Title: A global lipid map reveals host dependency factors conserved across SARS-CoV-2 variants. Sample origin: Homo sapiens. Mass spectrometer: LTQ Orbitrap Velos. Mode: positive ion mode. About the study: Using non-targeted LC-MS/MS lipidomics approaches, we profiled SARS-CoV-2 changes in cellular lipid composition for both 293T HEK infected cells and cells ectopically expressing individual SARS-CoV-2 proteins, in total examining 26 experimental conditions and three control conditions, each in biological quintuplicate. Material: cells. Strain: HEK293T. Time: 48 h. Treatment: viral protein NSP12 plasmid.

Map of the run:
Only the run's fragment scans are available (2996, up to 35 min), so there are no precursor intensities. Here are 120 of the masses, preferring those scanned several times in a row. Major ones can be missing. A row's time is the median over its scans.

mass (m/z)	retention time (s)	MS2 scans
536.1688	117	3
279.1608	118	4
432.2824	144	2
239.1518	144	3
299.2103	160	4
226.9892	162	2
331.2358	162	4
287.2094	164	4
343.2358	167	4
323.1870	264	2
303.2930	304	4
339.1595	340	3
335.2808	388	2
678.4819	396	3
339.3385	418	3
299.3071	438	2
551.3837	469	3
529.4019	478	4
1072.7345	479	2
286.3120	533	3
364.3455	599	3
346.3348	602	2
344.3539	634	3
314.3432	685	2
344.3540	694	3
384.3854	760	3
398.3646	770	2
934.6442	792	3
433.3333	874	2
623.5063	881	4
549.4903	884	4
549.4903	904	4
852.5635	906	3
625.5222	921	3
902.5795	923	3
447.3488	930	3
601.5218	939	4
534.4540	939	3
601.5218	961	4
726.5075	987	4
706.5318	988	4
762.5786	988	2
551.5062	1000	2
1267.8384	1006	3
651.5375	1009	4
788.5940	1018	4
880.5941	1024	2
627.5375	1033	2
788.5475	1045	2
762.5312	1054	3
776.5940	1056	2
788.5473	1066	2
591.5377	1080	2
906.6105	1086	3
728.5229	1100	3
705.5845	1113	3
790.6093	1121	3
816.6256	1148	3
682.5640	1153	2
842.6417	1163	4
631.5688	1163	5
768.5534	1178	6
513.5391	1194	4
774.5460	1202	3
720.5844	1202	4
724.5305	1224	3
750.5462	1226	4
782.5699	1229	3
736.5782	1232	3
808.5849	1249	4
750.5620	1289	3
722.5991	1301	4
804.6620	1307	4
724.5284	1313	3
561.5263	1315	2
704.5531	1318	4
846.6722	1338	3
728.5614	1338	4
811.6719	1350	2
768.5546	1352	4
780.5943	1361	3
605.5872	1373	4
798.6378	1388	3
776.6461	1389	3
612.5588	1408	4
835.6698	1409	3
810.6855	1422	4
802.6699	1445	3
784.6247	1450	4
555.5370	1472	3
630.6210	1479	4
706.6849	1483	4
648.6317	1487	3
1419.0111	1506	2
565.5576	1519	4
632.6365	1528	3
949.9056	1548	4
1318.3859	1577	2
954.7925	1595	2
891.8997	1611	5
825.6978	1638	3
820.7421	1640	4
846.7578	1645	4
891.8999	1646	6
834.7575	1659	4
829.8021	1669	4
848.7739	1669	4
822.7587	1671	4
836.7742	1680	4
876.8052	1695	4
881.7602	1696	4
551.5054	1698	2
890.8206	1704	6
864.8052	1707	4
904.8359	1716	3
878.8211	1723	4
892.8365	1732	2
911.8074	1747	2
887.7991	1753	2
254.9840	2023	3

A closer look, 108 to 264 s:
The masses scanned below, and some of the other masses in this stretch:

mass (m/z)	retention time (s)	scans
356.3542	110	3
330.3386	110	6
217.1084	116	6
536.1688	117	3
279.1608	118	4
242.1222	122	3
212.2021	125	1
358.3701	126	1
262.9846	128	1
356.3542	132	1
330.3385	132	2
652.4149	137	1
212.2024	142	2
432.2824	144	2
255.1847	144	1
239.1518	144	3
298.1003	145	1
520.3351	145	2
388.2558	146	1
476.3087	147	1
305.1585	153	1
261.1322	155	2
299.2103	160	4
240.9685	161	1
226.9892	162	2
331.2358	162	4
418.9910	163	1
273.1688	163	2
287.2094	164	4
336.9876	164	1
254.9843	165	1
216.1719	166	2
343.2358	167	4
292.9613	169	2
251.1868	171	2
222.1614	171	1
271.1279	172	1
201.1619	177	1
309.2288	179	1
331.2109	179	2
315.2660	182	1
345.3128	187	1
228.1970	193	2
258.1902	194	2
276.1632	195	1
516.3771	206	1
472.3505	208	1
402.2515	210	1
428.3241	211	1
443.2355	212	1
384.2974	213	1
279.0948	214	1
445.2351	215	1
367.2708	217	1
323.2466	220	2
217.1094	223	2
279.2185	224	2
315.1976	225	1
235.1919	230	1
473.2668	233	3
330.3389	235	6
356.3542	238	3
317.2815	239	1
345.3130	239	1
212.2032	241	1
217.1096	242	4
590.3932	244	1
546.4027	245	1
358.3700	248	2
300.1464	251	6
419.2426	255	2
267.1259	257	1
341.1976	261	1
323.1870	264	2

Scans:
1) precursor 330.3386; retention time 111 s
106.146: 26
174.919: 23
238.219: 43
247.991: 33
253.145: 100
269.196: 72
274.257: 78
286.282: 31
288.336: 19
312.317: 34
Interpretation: Tentative composition C20H44NO2+. This scan alone may not settle the call. Much of the strong signal is not assigned to this ion.

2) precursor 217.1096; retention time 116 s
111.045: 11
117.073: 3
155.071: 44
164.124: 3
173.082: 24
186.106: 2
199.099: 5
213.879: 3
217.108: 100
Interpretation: Mass differences fit H2O to 199.099. By mass alone: 173.082 C8H13O4+, 155.071 C8H11O3+, 111.045 C6H7O2+.

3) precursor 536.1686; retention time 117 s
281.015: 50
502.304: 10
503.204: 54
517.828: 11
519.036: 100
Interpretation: Likely siloxane background ion. This scan alone may not settle the call.

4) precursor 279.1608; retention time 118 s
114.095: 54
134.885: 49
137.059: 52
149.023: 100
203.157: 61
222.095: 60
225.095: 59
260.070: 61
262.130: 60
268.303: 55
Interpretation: Tentative composition C16H23O4+. This scan alone may not settle the call.

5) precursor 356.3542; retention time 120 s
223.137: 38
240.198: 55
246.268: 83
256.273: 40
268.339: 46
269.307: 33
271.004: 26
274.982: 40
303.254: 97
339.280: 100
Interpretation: Tentative composition C22H46NO2+. Much of the strong signal is not assigned to this ion.

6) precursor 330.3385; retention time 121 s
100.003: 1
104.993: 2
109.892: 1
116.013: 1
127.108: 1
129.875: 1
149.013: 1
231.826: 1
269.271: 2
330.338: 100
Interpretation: Tentative composition C20H44NO2+.

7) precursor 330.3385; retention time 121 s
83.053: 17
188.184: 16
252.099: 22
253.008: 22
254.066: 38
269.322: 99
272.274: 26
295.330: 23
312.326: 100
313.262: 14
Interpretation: Composition C20H44NO2+; not identified further.

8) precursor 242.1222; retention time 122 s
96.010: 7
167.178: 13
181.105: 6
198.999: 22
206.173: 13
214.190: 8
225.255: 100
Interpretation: Tentative composition C12H20NO2S+. This scan alone may not settle the call. Much of the strong signal is not assigned to this ion.

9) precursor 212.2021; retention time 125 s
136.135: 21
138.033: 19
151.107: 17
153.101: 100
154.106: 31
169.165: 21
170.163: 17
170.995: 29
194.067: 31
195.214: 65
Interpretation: Tentative composition C13H26NO+. This scan alone may not settle the call. Much of the strong signal is not assigned to this ion.

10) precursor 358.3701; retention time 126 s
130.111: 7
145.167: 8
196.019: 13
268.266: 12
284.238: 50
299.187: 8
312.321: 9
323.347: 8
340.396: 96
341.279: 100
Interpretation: Composition C22H48NO2+; not identified further. This scan alone may not settle the call. Much of the strong signal is not assigned to this ion.

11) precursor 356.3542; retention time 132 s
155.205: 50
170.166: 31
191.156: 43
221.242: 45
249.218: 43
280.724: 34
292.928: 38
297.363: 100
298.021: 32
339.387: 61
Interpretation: Tentative composition C22H46NO2+. Much of the strong signal is not assigned to this ion.

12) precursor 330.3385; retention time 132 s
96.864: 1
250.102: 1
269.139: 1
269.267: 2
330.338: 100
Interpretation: Tentative composition C20H44NO2+.

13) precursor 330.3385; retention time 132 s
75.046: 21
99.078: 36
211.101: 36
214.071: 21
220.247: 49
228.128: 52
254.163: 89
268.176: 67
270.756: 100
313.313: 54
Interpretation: Tentative composition C20H44NO2+. Much of the strong signal is not assigned to this ion.

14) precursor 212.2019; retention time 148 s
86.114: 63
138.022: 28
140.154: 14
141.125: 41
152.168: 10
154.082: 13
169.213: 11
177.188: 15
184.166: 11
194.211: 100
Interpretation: Tentative composition C13H26NO+. Much of the strong signal is not assigned to this ion.

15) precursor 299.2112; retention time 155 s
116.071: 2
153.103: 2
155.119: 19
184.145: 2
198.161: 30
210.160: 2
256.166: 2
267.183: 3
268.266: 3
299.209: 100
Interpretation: By mass alone: 155.119 C8H15N2O+, 153.103 C8H13N2O+.

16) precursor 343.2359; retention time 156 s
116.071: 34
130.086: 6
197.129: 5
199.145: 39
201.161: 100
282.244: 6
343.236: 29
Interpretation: Ranked ion formulas (unconfirmed): C16H31N4O4+, score 0.44. By mass alone: 130.086 C6H12NO2+, 116.071 C5H10NO2+.

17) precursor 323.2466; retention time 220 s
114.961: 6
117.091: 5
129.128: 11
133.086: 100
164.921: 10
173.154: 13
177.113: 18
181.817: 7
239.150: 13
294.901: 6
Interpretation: By mass alone: 173.154 C10H21O2+, 129.128 C8H17O+, 117.091 C6H13O2+.

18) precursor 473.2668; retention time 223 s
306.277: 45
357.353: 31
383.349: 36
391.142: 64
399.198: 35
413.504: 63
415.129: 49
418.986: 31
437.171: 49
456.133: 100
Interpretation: Tentative composition C26H37N2O6+. Another ion of the same compound would help confirm this. Much of the strong signal is not assigned to this ion.

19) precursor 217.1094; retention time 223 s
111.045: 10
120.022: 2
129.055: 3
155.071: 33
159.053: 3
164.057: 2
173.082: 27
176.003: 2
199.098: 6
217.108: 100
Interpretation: Mass differences fit H2O to 199.098. By mass alone: 173.082 C8H13O4+, 155.071 C8H11O3+, 129.055 C6H9O3+, 111.045 C6H7O2+.

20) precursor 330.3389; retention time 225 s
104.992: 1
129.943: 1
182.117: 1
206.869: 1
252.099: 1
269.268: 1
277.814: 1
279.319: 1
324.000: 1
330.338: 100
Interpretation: Tentative composition C20H44NO2+. This scan alone may not settle the call.

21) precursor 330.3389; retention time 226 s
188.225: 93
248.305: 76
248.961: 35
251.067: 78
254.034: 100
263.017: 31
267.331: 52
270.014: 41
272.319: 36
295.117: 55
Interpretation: Tentative composition C20H44NO2+. This scan alone may not settle the call. Much of the strong signal is not assigned to this ion.

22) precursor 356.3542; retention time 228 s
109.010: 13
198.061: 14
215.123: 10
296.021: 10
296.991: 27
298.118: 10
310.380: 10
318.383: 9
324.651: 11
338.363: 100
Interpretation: Tentative composition C22H46NO2+. Much of the strong signal is not assigned to this ion.

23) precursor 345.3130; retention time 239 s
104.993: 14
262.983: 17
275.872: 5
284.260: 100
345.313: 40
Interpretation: Tentative composition C19H41N2O3+. This scan alone may not settle the call.
Fragment ions: 345.313 precursor; 284.260 C17H34NO2+ loss of C2H7NO

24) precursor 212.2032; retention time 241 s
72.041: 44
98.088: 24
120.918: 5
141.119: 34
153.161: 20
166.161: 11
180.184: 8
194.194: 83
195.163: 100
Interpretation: Mass differences fit H2O to 194.194, C2H6O to 166.161.

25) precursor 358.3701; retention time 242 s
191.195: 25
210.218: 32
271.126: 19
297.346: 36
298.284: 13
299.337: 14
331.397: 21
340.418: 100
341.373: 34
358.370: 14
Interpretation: Tentative composition C22H48NO2+. This scan alone may not settle the call. Much of the strong signal is not assigned to this ion.

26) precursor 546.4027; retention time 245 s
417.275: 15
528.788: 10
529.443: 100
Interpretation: Composition C29H56NO8+; not identified further. This scan alone may not settle the call. Much of the strong signal is not assigned to this ion.

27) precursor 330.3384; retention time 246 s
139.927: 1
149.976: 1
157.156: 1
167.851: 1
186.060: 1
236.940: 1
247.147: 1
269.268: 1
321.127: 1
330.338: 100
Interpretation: Tentative composition C20H44NO2+.

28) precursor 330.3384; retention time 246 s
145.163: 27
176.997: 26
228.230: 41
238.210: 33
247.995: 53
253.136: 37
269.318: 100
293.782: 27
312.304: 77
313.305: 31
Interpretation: Tentative composition C20H44NO2+. Much of the strong signal is not assigned to this ion.

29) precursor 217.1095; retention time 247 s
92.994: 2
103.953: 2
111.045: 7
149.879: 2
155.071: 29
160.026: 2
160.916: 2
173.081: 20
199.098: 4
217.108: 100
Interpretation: By mass alone: 173.081 C8H13O4+, 155.071 C8H11O3+.

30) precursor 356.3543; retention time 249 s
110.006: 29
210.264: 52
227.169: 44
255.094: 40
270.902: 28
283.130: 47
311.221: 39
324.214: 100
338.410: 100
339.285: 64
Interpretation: Tentative composition C22H46NO2+. Much of the strong signal is not assigned to this ion.

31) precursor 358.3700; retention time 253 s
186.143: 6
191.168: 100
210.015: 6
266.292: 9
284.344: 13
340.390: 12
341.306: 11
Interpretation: Tentative composition C22H48NO2+.

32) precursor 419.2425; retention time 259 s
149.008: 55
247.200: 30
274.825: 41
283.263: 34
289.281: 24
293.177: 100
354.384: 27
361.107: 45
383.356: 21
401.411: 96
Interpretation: Tentative composition C22H36NaO6+. Much of the strong signal is not assigned to this ion.

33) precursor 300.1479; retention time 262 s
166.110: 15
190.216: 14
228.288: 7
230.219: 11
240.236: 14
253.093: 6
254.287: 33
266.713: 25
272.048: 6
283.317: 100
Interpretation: Tentative composition C14H23ClN3O2+. This scan alone may not settle the call. Much of the strong signal is not assigned to this ion.

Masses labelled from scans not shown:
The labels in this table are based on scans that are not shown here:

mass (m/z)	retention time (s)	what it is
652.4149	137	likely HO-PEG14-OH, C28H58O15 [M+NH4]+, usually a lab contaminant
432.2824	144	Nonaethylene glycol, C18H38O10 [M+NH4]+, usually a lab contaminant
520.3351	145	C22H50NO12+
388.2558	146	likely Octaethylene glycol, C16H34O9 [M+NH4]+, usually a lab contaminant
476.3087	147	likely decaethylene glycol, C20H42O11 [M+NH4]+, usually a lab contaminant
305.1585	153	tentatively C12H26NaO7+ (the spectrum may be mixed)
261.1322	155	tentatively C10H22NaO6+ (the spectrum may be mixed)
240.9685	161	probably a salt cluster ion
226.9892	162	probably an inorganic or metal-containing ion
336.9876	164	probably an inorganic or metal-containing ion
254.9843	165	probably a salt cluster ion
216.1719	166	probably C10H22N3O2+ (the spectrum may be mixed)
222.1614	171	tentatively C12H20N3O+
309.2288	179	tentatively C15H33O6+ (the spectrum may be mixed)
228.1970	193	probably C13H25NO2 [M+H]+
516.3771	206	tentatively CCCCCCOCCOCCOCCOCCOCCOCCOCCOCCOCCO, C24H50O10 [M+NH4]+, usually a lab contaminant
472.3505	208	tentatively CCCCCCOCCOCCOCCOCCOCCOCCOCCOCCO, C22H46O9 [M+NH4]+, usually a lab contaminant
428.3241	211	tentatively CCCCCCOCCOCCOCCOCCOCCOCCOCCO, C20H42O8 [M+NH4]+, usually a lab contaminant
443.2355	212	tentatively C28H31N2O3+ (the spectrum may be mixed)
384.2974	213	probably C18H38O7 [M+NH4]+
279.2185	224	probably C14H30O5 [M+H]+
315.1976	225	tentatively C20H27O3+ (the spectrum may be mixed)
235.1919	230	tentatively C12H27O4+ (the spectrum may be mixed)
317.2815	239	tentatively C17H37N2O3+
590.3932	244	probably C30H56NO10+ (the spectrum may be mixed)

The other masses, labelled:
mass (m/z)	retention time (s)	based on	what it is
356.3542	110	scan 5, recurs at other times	tentatively C22H46NO2+ (the spectrum may be mixed) (perhaps background, or a peak's tail)
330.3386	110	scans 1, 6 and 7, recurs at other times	tentatively C20H44NO2+ (the spectrum may be mixed) (perhaps background, or a peak's tail)
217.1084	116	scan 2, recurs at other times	unassigned (perhaps background, or a peak's tail)
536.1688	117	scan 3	probably a siloxane background ion
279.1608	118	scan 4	tentatively C16H23O4+
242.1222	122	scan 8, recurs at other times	tentatively C12H20NO2S+ (the spectrum may be mixed) (perhaps background, or a peak's tail)
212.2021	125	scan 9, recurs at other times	tentatively C13H26NO+ (the spectrum may be mixed) (perhaps background, or a peak's tail)
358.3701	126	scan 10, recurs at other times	probably C22H48NO2+ (the spectrum may be mixed) (perhaps background, or a peak's tail)
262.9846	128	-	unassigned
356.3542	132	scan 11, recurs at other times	tentatively C22H46NO2+ (the spectrum may be mixed) (perhaps background, or a peak's tail)
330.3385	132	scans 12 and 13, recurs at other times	tentatively C20H44NO2+ (perhaps background, or a peak's tail)
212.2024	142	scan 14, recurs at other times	tentatively C13H26NO+ (the spectrum may be mixed) (perhaps background, or a peak's tail)
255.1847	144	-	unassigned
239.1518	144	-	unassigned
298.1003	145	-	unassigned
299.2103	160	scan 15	unassigned
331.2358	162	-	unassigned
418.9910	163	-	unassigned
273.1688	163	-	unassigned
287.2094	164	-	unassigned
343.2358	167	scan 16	unassigned
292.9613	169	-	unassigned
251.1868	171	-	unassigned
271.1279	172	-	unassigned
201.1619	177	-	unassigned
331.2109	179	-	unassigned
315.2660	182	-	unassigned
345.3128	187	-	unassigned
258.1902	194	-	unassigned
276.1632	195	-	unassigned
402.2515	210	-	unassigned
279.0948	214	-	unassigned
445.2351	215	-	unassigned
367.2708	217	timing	probably [M+H]+ of the molecule that gives 384.2974 (C18H38O7)
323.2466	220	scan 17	unassigned
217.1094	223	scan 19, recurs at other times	unassigned (perhaps background, or a peak's tail)
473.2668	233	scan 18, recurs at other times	tentatively C26H37N2O6+ (the spectrum may be mixed) (perhaps background, or a peak's tail)
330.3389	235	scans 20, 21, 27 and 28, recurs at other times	tentatively C20H44NO2+ (perhaps background, or a peak's tail)
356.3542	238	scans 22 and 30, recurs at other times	tentatively C22H46NO2+ (the spectrum may be mixed) (perhaps background, or a peak's tail)
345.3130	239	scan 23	tentatively C19H41N2O3+
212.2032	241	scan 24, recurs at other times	unassigned (perhaps background, or a peak's tail)
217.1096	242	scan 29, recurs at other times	unassigned (perhaps background, or a peak's tail)
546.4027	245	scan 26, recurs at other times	probably C29H56NO8+ (the spectrum may be mixed) (perhaps background, or a peak's tail)
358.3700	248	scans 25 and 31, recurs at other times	tentatively C22H48NO2+ (the spectrum may be mixed) (perhaps background, or a peak's tail)
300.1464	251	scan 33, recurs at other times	tentatively C14H23ClN3O2+ (the spectrum may be mixed) (perhaps background, or a peak's tail)
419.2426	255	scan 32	tentatively C22H36NaO6+ (the spectrum may be mixed)
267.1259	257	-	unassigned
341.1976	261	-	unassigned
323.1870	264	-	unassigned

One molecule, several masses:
- At 213 s, 2 masses probably come from one molecule, C18H38O7: 384.2974 [M+NH4]+ and 367.2708 [M+H]+.